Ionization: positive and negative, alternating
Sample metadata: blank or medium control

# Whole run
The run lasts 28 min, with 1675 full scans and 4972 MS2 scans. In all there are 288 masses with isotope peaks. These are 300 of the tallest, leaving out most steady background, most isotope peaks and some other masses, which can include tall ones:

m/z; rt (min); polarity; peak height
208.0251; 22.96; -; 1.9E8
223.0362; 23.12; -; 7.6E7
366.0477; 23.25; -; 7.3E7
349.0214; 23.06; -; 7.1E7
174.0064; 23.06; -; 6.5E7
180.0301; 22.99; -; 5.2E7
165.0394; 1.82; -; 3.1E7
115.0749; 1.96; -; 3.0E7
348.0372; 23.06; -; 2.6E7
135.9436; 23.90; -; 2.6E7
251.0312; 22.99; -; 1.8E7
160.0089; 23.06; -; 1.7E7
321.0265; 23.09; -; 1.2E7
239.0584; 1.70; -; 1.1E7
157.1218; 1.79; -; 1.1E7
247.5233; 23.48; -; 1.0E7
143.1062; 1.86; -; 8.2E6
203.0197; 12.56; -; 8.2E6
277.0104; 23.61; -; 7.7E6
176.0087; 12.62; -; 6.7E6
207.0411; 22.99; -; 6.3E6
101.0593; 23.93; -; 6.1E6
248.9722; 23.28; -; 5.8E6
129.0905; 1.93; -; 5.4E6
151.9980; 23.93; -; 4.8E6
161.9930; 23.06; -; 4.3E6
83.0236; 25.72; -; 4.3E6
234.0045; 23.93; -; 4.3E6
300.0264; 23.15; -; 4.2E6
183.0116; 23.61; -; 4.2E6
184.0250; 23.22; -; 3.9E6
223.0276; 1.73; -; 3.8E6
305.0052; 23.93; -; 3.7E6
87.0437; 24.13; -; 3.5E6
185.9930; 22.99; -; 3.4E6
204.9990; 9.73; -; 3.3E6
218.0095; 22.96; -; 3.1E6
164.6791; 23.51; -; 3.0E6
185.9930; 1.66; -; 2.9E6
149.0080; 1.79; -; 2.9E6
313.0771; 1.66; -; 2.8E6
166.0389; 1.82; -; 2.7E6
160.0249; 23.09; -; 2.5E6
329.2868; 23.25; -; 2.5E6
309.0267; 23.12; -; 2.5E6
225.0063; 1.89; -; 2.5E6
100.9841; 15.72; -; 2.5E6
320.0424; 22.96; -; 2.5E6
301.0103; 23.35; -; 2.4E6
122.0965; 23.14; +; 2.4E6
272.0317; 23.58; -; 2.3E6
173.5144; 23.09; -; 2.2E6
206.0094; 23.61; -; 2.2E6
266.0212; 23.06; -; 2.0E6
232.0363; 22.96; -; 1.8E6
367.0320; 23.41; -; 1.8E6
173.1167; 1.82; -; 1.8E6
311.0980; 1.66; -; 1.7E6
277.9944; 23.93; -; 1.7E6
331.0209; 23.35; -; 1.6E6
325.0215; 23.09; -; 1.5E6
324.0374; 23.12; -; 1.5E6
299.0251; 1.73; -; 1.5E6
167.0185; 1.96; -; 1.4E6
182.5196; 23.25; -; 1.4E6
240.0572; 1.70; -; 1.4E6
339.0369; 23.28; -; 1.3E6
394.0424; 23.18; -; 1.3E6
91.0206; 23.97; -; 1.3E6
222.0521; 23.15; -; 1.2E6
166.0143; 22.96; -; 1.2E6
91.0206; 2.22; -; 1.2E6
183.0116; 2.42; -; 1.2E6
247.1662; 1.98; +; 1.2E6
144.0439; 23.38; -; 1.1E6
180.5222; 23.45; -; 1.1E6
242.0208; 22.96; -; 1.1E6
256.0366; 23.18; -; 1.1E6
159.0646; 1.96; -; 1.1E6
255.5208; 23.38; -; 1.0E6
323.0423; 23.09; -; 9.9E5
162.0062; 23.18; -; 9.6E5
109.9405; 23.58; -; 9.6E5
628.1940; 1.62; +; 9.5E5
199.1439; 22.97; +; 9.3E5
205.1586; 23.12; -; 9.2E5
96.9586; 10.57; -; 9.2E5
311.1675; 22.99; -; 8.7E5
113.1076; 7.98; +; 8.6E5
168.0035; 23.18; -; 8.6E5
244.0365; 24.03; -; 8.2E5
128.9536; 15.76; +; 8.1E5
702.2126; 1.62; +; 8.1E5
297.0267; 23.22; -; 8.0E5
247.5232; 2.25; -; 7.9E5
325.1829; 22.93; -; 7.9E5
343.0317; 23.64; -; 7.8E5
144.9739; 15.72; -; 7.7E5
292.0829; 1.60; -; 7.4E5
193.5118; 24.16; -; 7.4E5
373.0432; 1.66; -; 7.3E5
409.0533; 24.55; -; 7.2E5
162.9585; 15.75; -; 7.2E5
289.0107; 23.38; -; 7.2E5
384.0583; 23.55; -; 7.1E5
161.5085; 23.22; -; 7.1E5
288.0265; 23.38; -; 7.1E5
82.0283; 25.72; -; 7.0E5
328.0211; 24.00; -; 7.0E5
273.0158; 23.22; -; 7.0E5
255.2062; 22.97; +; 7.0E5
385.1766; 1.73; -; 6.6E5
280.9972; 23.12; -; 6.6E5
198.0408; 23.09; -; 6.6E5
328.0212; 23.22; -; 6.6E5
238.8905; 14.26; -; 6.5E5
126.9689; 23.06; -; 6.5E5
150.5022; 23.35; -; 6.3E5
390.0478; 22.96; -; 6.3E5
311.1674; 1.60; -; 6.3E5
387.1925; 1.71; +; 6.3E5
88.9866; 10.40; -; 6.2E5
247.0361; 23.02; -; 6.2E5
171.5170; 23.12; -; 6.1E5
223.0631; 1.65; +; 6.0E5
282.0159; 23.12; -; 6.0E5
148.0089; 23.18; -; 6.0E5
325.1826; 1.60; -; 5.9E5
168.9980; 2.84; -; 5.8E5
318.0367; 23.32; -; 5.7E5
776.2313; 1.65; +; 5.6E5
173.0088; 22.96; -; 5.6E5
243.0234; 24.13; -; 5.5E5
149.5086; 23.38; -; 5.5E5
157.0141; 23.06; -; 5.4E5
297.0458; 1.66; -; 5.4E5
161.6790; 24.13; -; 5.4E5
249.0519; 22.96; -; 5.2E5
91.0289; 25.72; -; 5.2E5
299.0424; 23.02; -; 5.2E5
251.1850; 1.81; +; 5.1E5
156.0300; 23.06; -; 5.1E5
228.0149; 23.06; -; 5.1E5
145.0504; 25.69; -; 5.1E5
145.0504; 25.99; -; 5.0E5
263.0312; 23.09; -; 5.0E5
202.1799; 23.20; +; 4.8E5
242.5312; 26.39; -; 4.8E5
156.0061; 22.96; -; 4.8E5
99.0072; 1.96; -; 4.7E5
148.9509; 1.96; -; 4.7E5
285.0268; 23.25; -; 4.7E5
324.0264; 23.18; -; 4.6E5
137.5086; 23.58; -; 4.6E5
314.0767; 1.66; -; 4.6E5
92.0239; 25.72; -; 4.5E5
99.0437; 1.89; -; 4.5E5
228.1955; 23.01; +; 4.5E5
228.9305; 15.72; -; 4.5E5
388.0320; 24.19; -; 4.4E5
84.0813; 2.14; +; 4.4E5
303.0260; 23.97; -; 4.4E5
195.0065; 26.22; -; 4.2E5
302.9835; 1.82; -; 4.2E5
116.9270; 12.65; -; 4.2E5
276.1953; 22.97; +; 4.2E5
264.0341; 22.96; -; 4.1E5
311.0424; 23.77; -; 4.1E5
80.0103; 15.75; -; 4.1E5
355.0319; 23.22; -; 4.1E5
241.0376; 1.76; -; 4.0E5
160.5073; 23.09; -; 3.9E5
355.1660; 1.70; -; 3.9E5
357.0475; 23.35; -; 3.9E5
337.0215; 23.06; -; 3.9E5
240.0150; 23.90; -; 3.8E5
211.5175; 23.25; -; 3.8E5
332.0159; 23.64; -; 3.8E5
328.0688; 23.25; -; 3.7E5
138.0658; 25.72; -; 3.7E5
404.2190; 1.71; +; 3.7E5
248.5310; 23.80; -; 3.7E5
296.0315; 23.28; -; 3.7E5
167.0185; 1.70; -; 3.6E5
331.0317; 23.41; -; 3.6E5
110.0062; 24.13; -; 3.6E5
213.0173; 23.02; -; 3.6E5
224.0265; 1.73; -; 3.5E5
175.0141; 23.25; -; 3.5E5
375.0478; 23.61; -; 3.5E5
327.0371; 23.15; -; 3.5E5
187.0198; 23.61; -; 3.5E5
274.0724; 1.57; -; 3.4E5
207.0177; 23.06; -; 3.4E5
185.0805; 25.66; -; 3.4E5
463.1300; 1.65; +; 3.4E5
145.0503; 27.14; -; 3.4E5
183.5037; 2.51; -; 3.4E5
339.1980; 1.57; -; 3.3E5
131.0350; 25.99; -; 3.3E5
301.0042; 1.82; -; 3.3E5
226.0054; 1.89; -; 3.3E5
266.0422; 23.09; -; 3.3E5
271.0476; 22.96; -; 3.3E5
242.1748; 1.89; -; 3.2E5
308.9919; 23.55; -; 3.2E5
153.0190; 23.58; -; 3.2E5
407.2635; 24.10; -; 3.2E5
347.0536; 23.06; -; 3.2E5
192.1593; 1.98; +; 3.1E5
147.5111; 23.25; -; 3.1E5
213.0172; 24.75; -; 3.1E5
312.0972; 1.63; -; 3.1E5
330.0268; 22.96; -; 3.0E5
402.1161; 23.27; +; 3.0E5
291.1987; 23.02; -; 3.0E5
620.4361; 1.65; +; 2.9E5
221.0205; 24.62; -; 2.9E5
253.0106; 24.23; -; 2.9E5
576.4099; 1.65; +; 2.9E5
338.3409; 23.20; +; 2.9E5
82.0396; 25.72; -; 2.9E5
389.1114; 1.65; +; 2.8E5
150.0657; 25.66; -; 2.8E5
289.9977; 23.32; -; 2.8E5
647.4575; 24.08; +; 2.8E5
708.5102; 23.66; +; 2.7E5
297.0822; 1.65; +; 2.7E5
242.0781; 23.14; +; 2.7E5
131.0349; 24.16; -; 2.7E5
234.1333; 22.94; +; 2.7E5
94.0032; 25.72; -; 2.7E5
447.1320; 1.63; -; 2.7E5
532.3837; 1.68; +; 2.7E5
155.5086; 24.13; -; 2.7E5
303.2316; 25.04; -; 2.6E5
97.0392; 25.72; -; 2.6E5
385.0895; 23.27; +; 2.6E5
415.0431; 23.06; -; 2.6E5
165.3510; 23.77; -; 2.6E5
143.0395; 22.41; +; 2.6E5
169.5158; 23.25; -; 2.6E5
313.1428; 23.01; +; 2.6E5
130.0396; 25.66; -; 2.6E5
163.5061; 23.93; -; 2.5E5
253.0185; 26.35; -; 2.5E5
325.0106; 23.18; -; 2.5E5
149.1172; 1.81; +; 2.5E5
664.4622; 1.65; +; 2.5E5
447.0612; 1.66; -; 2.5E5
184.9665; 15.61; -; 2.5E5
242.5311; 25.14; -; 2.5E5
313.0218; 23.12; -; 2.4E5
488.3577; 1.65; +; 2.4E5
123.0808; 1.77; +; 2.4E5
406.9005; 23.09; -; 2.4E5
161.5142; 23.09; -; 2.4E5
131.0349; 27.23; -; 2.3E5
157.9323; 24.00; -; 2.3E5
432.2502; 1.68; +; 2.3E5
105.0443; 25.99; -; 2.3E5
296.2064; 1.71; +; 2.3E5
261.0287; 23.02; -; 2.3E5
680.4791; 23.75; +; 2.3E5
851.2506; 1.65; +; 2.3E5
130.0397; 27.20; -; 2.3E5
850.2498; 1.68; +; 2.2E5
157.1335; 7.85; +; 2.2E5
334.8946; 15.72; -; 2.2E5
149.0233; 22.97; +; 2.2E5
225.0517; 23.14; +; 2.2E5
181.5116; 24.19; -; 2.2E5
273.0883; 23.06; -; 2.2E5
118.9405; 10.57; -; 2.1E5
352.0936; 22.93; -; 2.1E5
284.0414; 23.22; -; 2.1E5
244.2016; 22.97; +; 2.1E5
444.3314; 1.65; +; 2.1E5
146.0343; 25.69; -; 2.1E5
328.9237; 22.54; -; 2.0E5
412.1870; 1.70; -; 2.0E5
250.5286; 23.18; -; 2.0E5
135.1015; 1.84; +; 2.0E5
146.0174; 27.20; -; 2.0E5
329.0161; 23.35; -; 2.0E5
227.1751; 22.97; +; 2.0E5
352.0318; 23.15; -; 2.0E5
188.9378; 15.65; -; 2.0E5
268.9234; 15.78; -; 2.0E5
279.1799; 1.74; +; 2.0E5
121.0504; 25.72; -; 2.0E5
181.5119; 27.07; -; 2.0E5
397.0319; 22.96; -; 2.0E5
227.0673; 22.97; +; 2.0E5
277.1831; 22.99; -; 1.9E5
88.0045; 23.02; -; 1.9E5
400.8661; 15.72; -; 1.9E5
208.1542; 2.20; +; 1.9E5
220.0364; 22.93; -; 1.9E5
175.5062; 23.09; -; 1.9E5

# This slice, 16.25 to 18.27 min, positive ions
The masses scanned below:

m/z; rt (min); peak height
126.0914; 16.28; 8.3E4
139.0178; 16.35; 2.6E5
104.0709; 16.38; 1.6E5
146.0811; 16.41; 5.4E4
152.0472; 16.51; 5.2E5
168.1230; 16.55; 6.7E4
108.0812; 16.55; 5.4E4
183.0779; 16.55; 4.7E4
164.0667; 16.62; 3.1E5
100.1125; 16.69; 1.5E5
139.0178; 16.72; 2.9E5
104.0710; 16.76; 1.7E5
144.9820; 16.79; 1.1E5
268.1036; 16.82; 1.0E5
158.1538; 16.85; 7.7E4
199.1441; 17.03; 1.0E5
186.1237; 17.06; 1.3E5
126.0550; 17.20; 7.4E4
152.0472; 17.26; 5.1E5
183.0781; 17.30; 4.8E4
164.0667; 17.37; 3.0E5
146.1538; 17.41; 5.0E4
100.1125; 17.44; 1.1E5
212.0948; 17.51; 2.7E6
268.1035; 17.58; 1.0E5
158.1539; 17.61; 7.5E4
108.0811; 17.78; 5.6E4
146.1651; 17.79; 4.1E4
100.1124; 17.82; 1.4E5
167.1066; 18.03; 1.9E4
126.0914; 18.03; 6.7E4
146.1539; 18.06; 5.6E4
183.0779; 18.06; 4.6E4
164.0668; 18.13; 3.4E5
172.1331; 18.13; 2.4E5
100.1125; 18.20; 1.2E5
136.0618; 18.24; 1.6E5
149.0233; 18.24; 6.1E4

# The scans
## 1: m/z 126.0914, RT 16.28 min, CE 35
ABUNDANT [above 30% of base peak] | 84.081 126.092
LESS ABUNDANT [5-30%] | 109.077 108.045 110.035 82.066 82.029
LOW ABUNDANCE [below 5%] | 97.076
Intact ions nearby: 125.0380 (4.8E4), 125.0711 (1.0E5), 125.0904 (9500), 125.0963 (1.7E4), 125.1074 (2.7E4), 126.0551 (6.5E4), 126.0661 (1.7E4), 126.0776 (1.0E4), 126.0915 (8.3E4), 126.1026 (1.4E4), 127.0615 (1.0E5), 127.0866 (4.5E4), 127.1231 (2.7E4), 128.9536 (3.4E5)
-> Best ion formula, uncertain: C7H12NO+. The spectrum may be mixed.
Fragment ions: 82.029: C4H4NO+ loss of C3H8; 82.066: C5H8N+ loss of C2H4O; 84.081: C5H10N+ loss of C2H2O; 126.092: precursor

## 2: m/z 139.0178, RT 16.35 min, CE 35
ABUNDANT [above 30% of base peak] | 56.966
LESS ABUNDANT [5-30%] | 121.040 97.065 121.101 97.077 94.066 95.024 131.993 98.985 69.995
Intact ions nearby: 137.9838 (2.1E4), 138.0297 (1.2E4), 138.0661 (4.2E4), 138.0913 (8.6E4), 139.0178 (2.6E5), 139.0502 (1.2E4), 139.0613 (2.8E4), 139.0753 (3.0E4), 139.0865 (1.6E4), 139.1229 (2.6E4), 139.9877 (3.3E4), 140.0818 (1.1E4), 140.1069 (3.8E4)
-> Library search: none. No formula scored well.

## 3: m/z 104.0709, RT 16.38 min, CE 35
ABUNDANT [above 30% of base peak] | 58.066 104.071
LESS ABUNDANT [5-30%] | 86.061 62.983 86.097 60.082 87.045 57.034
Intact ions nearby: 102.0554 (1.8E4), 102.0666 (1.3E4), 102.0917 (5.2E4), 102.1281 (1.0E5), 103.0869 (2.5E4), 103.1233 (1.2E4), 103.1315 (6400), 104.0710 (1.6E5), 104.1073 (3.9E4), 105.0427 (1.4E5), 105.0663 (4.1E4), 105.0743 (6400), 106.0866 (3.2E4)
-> [M+H]+ of C4H9NO2; a weak lead is 3-aminoisobutanoic acid, CC(CN)C(=O)O or something close to it.
Fragment ions: 57.034: C3H5O+ loss of CH5NO; 58.066: C3H8N+ loss of CH2O2; 60.082: C3H10N+ loss of CO2; 86.061: C4H8NO+ loss of H2O; 87.045: C4H7O2+ loss of NH3; 104.071: precursor
Chance of each structure for C4H9NO2 [M+H]+: 3-aminoisobutanoic acid, CC(CN)C(=O)O (0.35); not listed (0.65)

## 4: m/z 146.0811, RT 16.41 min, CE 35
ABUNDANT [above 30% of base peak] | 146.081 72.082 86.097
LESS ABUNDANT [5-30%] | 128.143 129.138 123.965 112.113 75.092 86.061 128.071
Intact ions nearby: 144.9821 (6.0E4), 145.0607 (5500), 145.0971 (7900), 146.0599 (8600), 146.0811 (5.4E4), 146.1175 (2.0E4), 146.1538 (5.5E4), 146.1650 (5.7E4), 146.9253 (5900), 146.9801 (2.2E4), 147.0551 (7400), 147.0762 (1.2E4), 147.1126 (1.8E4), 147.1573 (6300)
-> Best ion formula, uncertain: C6H12NO3+. The call may need more than this one scan. The spectrum may be mixed.
Fragment ions: 72.082: C4H10N+ loss of C2H2O3; 86.061: C4H8NO+ loss of C2H4O2; 128.071: C6H10NO2+ loss of H2O; 146.081: precursor

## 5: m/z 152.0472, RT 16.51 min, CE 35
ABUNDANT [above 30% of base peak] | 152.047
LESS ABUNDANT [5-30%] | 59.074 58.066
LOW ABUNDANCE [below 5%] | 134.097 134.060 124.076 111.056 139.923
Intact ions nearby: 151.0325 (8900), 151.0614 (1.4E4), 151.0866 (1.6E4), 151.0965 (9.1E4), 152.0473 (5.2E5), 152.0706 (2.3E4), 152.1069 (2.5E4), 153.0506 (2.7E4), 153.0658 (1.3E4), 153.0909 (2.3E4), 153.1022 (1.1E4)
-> [M+K]+ of C6H11NO; best candidate, uncertain: Caprolactam, OC1=NCCCCC1. This ion alone may not settle the call.
Fragment ions: 58.066: C3H8N+ loss of C3H3KO; 152.047: precursor

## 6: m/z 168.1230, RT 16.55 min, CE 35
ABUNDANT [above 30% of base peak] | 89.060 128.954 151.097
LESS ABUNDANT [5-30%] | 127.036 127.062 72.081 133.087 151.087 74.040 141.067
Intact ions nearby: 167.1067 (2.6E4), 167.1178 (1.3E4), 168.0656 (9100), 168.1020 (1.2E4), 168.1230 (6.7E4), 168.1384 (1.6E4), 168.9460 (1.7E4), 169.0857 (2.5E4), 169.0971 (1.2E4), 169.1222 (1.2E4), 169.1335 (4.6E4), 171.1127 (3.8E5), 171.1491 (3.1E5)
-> Composition C6H18NO4+; not identified further. Likely class: Organooxygen compounds.
Fragment ions: 89.060: C4H9O2+; 133.087: C6H13O3+ loss of H2O + NH3; 151.097: C6H15O4+ loss of NH3
Chance of each structure for C6H14O4 [M+NH4]+: Triethylene glycol, OCCOCCOCCO (0.38); not listed (0.62)

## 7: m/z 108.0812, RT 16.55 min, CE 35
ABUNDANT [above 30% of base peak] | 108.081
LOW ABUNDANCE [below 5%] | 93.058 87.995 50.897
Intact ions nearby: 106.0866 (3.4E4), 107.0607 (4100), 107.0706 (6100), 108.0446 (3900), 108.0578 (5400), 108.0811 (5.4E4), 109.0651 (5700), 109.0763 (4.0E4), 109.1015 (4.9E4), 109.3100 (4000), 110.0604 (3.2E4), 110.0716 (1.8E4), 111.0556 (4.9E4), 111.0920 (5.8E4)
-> Ion C7H10N+, likely [M+H]+ of C7H9N; structure open.

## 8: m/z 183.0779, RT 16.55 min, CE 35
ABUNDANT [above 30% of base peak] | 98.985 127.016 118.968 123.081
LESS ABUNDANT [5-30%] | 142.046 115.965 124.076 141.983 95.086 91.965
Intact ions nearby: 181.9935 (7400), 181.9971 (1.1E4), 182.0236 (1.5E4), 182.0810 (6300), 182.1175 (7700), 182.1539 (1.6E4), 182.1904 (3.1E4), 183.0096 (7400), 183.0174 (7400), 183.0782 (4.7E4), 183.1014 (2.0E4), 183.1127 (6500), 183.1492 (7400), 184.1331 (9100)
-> [M+H]+ of C6H15O4P; a weak lead is Triethyl phosphate, CCOP(=O)(OCC)OCC or something close to it. The spectrum may be mixed.

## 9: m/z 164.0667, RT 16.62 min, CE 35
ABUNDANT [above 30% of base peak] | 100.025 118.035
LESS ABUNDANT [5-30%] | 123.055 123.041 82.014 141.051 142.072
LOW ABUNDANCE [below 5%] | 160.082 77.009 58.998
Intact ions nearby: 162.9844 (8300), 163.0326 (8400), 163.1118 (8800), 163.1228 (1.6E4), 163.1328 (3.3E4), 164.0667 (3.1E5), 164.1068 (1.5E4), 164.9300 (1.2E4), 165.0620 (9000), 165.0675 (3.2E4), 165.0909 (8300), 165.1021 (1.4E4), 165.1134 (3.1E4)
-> Probably not a sample metabolite as such: magnesium adduct ion, MgC6H10N3O+.

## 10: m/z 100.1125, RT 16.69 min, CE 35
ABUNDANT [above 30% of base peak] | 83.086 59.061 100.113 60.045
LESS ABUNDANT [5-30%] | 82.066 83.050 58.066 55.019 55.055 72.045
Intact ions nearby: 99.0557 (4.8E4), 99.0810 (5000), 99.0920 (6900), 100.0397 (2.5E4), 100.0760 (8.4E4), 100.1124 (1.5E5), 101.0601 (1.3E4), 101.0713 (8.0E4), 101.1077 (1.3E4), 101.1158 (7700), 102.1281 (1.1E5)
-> Composition C6H14N+; not identified further.

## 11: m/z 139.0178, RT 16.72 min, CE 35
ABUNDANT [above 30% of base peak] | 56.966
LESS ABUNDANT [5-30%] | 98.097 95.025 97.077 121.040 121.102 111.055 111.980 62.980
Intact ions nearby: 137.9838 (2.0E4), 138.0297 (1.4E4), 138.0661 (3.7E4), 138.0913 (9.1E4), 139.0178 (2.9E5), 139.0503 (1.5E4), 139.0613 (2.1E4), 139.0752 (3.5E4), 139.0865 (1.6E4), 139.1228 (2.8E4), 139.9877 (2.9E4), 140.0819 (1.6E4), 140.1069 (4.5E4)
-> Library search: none. No formula scored well.

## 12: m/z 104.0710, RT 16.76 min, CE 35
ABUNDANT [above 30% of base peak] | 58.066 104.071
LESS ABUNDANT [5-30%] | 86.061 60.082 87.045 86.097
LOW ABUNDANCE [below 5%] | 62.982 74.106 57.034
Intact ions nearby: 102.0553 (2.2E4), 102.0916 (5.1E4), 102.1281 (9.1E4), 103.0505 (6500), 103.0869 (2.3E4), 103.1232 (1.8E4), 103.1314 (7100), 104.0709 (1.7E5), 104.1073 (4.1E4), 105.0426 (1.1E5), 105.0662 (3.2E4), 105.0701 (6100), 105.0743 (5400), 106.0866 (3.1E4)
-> [M+H]+ of C4H9NO2; a weak lead is 3-aminoisobutanoic acid, CC(CN)C(=O)O or something close to it.
Fragment ions: 58.066: C3H8N+ loss of CH2O2; 60.082: C3H10N+ loss of CO2; 86.061: C4H8NO+ loss of H2O; 87.045: C4H7O2+ loss of NH3; 104.071: precursor
Chance of each structure for C4H9NO2 [M+H]+: 3-aminoisobutanoic acid, CC(CN)C(=O)O (0.35); not listed (0.65)

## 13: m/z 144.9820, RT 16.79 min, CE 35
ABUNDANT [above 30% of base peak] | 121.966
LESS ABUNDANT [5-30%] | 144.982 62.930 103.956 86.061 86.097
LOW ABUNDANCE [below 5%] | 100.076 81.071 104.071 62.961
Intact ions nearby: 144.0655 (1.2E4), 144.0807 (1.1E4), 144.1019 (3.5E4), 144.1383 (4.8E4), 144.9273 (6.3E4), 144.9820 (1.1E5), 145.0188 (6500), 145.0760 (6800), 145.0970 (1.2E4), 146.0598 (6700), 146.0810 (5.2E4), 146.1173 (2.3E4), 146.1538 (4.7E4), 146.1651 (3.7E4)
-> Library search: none. No formula scored well.

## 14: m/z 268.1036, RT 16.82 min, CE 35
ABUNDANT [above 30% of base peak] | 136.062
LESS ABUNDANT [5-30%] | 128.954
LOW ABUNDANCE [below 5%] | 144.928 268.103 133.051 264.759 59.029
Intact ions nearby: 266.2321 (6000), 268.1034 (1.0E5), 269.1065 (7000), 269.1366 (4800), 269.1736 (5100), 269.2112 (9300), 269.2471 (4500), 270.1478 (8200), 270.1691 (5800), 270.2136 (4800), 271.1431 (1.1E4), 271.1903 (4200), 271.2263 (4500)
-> Composition C10H14N5O4+; not identified further. A better scan would help confirm this.
Chance of each structure for C10H13N5O4 [M+H]+: Adenosine, Nc1ncnc2c1ncn2C1OC(CO)C(O)C1O (0.22); not listed (0.78)

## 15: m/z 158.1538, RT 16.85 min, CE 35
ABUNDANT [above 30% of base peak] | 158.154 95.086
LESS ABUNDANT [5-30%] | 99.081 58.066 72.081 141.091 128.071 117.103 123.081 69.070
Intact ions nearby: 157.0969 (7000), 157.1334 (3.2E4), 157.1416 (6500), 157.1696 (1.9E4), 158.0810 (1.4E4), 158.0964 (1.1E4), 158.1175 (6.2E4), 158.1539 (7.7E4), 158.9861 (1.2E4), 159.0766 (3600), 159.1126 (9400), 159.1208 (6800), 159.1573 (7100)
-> Ion C9H20NO+, likely [M+H]+ of C9H19NO; structure open. The spectrum may be mixed.
Fragment ions: 58.066: C3H8N+; 69.070: C5H9+ loss of C4H11NO; 72.081: C4H10N+ loss of C5H10O; 95.086: C7H11+; 99.081: C6H11O+ loss of C3H9N; 158.154: precursor

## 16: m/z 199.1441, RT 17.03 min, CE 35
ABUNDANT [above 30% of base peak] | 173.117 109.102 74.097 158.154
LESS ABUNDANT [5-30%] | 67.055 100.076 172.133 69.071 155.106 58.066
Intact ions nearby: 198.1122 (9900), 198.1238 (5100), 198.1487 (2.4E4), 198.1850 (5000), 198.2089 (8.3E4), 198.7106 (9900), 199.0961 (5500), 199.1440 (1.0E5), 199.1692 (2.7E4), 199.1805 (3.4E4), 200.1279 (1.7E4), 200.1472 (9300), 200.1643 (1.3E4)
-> Composition C10H19N2O2+; not identified further.
Fragment ions: 58.066: C3H8N+; 67.055: C5H7+; 69.071: C5H9+; 74.097: C4H12N+; 100.076: C5H10NO+ loss of C5H9NO; 109.102: C8H13+ loss of C2H6N2O2; 155.106: C9H15O2+ loss of CH4N2; 172.133: C9H18NO2+ loss of HCN

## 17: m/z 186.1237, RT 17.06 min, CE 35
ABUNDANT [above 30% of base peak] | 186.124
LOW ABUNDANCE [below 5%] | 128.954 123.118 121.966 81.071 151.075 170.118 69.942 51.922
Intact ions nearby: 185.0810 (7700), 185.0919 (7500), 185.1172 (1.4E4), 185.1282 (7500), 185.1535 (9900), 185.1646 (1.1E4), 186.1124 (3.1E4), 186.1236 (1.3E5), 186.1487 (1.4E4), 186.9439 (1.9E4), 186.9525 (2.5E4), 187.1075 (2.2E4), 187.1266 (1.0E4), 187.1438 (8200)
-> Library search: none. No formula scored well. Low-mass fragments fit 81.071 C6H9+.

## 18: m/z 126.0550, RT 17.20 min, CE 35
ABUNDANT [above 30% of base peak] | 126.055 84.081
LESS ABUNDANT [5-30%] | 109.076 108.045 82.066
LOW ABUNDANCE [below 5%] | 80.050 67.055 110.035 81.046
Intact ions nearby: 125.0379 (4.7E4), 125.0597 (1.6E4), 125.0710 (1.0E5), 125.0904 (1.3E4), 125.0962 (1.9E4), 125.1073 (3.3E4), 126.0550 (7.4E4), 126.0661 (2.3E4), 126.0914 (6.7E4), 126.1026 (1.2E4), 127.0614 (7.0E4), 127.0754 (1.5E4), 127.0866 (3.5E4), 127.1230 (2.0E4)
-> Ion C6H8NO2+, likely [M+H]+ of C6H7NO2; structure open. The spectrum may be mixed.

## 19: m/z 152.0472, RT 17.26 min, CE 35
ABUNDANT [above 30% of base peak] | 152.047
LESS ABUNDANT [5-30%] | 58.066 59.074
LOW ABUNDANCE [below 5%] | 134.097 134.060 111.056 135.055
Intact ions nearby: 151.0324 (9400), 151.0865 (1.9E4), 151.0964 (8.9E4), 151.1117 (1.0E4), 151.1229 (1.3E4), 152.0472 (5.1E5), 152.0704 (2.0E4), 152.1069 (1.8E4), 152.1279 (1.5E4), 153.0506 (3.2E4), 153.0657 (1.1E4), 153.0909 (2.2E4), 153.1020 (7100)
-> [M+K]+ of C6H11NO; best candidate, uncertain: Caprolactam, OC1=NCCCCC1. This ion alone may not settle the call.
Fragment ions: 58.066: C3H8N+ loss of C3H3KO; 152.047: precursor

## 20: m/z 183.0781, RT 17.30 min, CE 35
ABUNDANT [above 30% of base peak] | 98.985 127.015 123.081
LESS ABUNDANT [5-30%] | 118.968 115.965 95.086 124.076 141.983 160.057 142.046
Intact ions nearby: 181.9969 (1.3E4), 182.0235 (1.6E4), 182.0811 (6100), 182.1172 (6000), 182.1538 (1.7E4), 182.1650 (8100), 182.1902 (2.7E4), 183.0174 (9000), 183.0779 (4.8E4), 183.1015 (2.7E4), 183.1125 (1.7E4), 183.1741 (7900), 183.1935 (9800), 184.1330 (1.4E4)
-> [M+H]+ of C6H15O4P; a weak lead is Triethyl phosphate, CCOP(=O)(OCC)OCC or something close to it. Likely class: Organic phosphoric acids and derivatives. The spectrum may be mixed.
Fragment ions: 98.985: H4O4P+ loss of C6H12; 127.015: C2H8O4P+ loss of C4H8
Chance of each structure for C6H15O4P [M+H]+: Triethyl phosphate, CCOP(=O)(OCC)OCC (0.37); not listed (0.63)

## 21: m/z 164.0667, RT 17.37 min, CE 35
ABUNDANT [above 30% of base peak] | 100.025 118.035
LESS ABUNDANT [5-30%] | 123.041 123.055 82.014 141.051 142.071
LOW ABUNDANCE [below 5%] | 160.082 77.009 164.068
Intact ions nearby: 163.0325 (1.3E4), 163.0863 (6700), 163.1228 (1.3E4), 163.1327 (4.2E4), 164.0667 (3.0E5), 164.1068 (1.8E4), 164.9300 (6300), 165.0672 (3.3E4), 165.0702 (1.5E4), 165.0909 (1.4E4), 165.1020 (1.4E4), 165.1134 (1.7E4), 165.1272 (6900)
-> Probably not a sample metabolite as such: magnesium adduct ion, MgC6H10N3O+.

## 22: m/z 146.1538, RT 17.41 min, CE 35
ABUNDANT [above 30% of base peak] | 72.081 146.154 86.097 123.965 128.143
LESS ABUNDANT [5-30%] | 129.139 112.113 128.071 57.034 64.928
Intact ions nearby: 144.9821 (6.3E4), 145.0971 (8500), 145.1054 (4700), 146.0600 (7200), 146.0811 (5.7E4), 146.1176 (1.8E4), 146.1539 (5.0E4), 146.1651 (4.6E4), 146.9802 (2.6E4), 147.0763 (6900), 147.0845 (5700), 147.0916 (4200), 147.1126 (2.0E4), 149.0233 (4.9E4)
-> Ion C8H20NO+, likely [M+H]+ of C8H19NO; structure open.
Fragment ions: 57.034: C3H5O+; 72.081: C4H10N+ loss of C4H10O; 86.097: C5H12N+ loss of C3H8O; 112.113: C7H14N+; 128.143: C8H18N+ loss of H2O; 146.154: precursor

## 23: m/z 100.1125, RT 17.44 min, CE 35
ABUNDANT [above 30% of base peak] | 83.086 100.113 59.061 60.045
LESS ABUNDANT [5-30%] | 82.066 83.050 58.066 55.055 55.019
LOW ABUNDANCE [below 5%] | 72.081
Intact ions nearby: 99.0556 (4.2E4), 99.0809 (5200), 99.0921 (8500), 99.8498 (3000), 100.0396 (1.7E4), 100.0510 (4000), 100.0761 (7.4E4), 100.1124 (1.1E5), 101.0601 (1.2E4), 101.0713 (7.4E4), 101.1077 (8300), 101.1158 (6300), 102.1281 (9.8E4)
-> Composition C6H14N+; not identified further.

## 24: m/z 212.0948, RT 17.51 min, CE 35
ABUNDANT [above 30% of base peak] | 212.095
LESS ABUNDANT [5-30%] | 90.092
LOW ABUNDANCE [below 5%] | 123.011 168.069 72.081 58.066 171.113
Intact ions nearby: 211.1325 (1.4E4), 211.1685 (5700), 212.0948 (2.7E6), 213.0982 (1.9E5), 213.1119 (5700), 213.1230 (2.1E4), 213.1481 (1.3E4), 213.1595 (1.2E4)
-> Composition C7H18NO4S+; not identified further.
Fragment ions: 58.066: C3H8N+; 72.081: C4H10N+; 90.092: C4H12NO+; 123.011: C3H7O3S+ loss of C4H11NO; 168.069: C5H14NO3S+ loss of C2H4O; 212.095: precursor

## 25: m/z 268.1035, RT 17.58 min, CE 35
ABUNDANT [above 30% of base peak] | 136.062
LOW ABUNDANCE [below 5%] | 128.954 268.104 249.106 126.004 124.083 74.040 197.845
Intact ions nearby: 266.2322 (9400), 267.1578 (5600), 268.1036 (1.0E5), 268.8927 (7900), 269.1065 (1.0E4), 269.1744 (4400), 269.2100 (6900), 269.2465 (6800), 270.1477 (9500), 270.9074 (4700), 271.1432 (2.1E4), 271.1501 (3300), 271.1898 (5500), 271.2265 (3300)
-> Composition C10H14N5O4+; not identified further. A better scan would help confirm this.
Chance of each structure for C10H13N5O4 [M+H]+: Adenosine, Nc1ncnc2c1ncn2C1OC(CO)C(O)C1O (0.22); 2-(hydroxymethyl)-5-(2-imino-1H-purin-9-yl)oxolane-3,4-diol, N=c1nc2c(c[nH]1)ncn2C1OC(CO)C(O)C1O (0.03); 2-(6-aminopurin-9-yl)-5-methoxyoxolane-3,4-diol, COC1OC(n2cnc3c(N)ncnc32)C(O)C1O (0.03); not listed (0.72)

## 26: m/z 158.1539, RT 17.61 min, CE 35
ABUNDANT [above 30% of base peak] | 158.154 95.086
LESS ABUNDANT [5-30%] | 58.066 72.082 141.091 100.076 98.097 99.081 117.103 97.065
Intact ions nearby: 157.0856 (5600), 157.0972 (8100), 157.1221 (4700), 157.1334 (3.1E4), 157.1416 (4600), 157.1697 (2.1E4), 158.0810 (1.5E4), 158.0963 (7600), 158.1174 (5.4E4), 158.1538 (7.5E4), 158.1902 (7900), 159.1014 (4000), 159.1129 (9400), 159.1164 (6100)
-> Ion C9H20NO+, likely [M+H]+ of C9H19NO; structure open. The spectrum may be mixed.
Fragment ions: 58.066: C3H8N+; 72.082: C4H10N+ loss of C5H10O; 95.086: C7H11+; 98.097: C6H12N+ loss of C3H8O; 99.081: C6H11O+ loss of C3H9N; 100.076: C5H10NO+ loss of C4H10; 158.154: precursor

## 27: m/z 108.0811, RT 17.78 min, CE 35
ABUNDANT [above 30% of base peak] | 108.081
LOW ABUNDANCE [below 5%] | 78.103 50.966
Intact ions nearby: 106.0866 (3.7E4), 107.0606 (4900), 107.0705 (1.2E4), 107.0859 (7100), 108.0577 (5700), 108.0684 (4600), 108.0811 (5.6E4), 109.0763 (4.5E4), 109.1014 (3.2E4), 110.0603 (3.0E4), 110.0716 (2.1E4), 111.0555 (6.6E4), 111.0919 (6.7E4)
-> Best ion formula, uncertain: C7H10N+. This ion alone may not settle the call.

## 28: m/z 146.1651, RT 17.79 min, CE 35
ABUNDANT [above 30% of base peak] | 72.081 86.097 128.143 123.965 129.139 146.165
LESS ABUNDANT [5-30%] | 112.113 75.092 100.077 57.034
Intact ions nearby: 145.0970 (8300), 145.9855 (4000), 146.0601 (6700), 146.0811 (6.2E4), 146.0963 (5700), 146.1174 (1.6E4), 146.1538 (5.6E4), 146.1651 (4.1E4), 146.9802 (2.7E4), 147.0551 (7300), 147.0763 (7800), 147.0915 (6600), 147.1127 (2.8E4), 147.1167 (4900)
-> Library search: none. No formula scored well. Losses from the precursor: NH3 to 129.139. Low-mass fragments fit 129.139 C7H17N2+, 86.097 C5H12N+, 75.092 C3H11N2+, 72.081 C4H10N+. The spectrum may be mixed.

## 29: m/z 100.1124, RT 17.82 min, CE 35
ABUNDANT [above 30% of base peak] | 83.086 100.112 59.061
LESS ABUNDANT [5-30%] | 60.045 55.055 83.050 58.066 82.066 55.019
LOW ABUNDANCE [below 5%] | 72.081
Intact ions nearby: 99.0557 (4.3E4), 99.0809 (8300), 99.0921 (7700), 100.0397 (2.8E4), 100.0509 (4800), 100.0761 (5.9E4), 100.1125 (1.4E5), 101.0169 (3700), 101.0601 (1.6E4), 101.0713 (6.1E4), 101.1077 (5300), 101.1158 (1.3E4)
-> Composition C6H14N+; not identified further.
Fragment ions: 55.055: C4H7+ loss of C2H7N; 58.066: C3H8N+ loss of C3H6; 72.081: C4H10N+ loss of C2H4; 83.086: C6H11+ loss of NH3; 100.112: precursor

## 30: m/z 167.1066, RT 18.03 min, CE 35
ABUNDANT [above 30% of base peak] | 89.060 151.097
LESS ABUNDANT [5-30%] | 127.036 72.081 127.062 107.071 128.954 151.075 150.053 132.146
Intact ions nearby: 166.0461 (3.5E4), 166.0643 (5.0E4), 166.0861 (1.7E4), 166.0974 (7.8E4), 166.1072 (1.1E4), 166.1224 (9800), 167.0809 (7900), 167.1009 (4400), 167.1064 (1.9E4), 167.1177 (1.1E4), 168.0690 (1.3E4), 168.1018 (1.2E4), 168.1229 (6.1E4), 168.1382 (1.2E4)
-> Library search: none. No formula scored well. Losses from the precursor: C6H6 to 89.060. Low-mass fragments fit 89.060 C4H9O2+, 72.081 C4H10N+. The spectrum may be mixed.

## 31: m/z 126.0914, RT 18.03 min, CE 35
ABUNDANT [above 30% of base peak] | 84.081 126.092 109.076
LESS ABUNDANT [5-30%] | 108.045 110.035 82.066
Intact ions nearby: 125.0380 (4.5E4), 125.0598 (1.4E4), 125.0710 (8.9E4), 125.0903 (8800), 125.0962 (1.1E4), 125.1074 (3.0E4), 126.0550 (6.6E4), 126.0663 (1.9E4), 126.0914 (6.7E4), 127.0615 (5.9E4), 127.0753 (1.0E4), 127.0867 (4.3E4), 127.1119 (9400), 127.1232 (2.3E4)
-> Best ion formula, uncertain: C7H12NO+. The spectrum may be mixed.
Fragment ions: 82.066: C5H8N+ loss of C2H4O; 84.081: C5H10N+ loss of C2H2O; 126.092: precursor

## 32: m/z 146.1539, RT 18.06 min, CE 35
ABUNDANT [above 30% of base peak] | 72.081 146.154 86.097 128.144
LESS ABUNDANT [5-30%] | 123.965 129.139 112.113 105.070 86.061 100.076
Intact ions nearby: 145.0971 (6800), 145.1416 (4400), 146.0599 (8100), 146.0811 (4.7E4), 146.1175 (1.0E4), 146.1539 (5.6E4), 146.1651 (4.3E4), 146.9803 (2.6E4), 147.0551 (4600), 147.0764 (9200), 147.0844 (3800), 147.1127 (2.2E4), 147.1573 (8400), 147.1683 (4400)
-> Ion C8H20NO+, likely [M+H]+ of C8H19NO; structure open.
Fragment ions: 72.081: C4H10N+ loss of C4H10O; 86.097: C5H12N+ loss of C3H8O; 112.113: C7H14N+; 128.144: C8H18N+ loss of H2O; 146.154: precursor

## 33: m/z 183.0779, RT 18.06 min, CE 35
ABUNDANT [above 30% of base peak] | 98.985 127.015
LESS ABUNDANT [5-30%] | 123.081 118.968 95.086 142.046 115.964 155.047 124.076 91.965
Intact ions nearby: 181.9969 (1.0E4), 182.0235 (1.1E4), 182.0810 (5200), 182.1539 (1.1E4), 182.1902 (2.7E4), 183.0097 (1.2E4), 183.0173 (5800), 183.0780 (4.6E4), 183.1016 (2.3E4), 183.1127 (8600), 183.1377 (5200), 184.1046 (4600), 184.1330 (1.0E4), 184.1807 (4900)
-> [M+H]+ of C6H15O4P; a weak lead is Triethyl phosphate, CCOP(=O)(OCC)OCC or something close to it. Likely class: Organic phosphoric acids and derivatives. The spectrum may be mixed.
Fragment ions: 98.985: H4O4P+ loss of C6H12; 127.015: C2H8O4P+ loss of C4H8; 155.047: C4H12O4P+ loss of C2H4
Chance of each structure for C6H15O4P [M+H]+: Triethyl phosphate, CCOP(=O)(OCC)OCC (0.37); not listed (0.63)

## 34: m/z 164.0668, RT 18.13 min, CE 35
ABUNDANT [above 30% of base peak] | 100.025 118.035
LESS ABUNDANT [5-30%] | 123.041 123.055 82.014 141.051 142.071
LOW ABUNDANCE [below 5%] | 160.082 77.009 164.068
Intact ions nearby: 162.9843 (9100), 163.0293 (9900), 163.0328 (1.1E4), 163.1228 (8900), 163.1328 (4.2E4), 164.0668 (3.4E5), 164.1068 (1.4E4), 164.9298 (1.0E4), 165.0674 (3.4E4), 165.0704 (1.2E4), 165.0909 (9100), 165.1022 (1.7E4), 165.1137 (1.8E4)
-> Probably not a sample metabolite as such: magnesium adduct ion, MgC6H10N3O+.

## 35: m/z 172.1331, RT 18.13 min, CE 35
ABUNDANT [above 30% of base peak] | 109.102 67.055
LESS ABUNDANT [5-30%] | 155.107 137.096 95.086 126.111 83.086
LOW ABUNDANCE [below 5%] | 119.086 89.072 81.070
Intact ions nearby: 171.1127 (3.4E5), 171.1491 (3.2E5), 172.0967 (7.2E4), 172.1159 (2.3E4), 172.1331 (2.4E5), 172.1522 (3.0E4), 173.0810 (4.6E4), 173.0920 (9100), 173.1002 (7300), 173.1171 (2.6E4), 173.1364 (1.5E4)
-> Composition C9H18NO2+; not identified further.
Fragment ions: 67.055: C5H7+; 83.086: C6H11+ loss of C3H7NO2; 95.086: C7H11+ loss of C2H7NO2; 109.102: C8H13+ loss of CH5NO2; 119.086: C9H11+ loss of 2 H2O + NH3; 137.096: C9H13O+ loss of H2O + NH3; 155.107: C9H15O2+ loss of NH3

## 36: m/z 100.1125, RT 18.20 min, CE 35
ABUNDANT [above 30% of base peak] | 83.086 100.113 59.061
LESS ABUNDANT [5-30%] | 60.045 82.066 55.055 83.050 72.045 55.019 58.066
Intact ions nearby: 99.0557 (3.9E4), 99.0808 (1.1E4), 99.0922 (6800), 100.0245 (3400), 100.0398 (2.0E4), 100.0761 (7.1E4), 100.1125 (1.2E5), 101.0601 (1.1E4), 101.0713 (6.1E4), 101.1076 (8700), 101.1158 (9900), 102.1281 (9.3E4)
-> Composition C6H14N+; not identified further.
Fragment ions: 55.055: C4H7+ loss of C2H7N; 58.066: C3H8N+ loss of C3H6; 83.086: C6H11+ loss of NH3; 100.113: precursor

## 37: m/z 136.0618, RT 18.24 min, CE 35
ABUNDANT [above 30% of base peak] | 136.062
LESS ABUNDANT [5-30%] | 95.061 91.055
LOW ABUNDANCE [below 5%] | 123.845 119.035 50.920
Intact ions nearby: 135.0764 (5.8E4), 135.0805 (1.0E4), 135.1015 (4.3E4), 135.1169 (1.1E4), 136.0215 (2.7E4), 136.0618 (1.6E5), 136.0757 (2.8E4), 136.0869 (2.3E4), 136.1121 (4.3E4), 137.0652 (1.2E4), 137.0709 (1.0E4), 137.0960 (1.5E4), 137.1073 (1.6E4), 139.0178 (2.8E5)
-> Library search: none. No formula scored well. Low-mass fragments fit 95.061 C5H7N2+, 91.055 C7H7+.

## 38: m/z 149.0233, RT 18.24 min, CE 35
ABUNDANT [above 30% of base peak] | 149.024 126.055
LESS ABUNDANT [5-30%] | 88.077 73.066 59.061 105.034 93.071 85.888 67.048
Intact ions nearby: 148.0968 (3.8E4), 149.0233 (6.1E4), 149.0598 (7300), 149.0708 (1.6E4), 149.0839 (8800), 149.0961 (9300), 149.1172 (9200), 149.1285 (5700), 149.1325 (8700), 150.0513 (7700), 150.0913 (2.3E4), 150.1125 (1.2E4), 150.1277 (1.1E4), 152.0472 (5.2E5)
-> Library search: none. No formula scored well. Losses from the precursor: CO2 to 105.034. The spectrum may be mixed.

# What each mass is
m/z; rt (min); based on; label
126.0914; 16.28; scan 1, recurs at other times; tentatively C7H12NO+ (the spectrum may be mixed) (perhaps background, or a peak's tail)
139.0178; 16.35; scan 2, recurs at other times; unknown (perhaps background, or a peak's tail)
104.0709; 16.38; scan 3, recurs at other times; tentatively 3-aminoisobutanoic acid or an isomer, C4H9NO2 [M+H]+ (perhaps background, or a peak's tail)
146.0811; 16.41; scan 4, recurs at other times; tentatively C6H12NO3+ (the spectrum may be mixed) (perhaps background, or a peak's tail)
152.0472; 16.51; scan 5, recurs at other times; tentatively Caprolactam, C6H11NO [M+K]+, usually a lab contaminant (perhaps background, or a peak's tail)
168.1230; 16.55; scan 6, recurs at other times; C6H18NO4+ (perhaps background, or a peak's tail)
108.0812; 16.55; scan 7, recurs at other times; probably C7H9N [M+H]+ (perhaps background, or a peak's tail)
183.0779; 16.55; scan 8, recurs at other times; tentatively Triethyl phosphate or an isomer, C6H15O4P [M+H]+ (the spectrum may be mixed), usually a lab contaminant (perhaps background, or a peak's tail)
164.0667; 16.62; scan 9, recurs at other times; probably a magnesium adduct ion (perhaps background, or a peak's tail)
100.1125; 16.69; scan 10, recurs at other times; probably C6H14N+ (perhaps background, or a peak's tail)
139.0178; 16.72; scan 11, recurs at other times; unknown (perhaps background, or a peak's tail)
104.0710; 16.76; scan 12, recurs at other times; tentatively 3-aminoisobutanoic acid or an isomer, C4H9NO2 [M+H]+ (perhaps background, or a peak's tail)
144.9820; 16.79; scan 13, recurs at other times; unknown (perhaps background, or a peak's tail)
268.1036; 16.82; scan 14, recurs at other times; probably C10H14N5O4+ (perhaps background, or a peak's tail)
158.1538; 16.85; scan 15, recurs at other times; probably C9H19NO [M+H]+ (the spectrum may be mixed) (perhaps background, or a peak's tail)
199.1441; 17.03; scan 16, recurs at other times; C10H19N2O2+ (perhaps background, or a peak's tail)
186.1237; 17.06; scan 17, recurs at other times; unknown (perhaps background, or a peak's tail)
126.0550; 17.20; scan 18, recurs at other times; probably C6H7NO2 [M+H]+ (the spectrum may be mixed) (perhaps background, or a peak's tail)
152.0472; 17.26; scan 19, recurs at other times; tentatively Caprolactam, C6H11NO [M+K]+, usually a lab contaminant (perhaps background, or a peak's tail)
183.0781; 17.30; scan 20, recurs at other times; tentatively Triethyl phosphate or an isomer, C6H15O4P [M+H]+ (the spectrum may be mixed), usually a lab contaminant (perhaps background, or a peak's tail)
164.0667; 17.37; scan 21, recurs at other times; probably a magnesium adduct ion (perhaps background, or a peak's tail)
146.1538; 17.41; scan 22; probably C8H19NO [M+H]+
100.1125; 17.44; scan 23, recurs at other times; probably C6H14N+ (perhaps background, or a peak's tail)
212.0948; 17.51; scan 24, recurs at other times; C7H18NO4S+ (perhaps background, or a peak's tail)
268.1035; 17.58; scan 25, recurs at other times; probably C10H14N5O4+ (perhaps background, or a peak's tail)
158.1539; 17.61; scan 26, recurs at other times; probably C9H19NO [M+H]+ (the spectrum may be mixed) (perhaps background, or a peak's tail)
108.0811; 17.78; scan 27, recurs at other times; tentatively C7H10N+ (perhaps background, or a peak's tail)
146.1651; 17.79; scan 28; unknown
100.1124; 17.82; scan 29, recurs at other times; C6H14N+ (perhaps background, or a peak's tail)
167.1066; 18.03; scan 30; unknown
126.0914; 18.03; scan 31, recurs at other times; tentatively C7H12NO+ (the spectrum may be mixed) (perhaps background, or a peak's tail)
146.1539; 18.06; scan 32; probably C8H19NO [M+H]+
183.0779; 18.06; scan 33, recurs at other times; tentatively Triethyl phosphate or an isomer, C6H15O4P [M+H]+ (the spectrum may be mixed), usually a lab contaminant (perhaps background, or a peak's tail)
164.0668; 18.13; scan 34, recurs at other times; probably a magnesium adduct ion (perhaps background, or a peak's tail)
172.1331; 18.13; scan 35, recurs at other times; C9H18NO2+ (perhaps background, or a peak's tail)
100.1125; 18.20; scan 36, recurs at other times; C6H14N+ (perhaps background, or a peak's tail)
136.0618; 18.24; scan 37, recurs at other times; unknown (perhaps background, or a peak's tail)
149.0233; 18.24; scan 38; unknown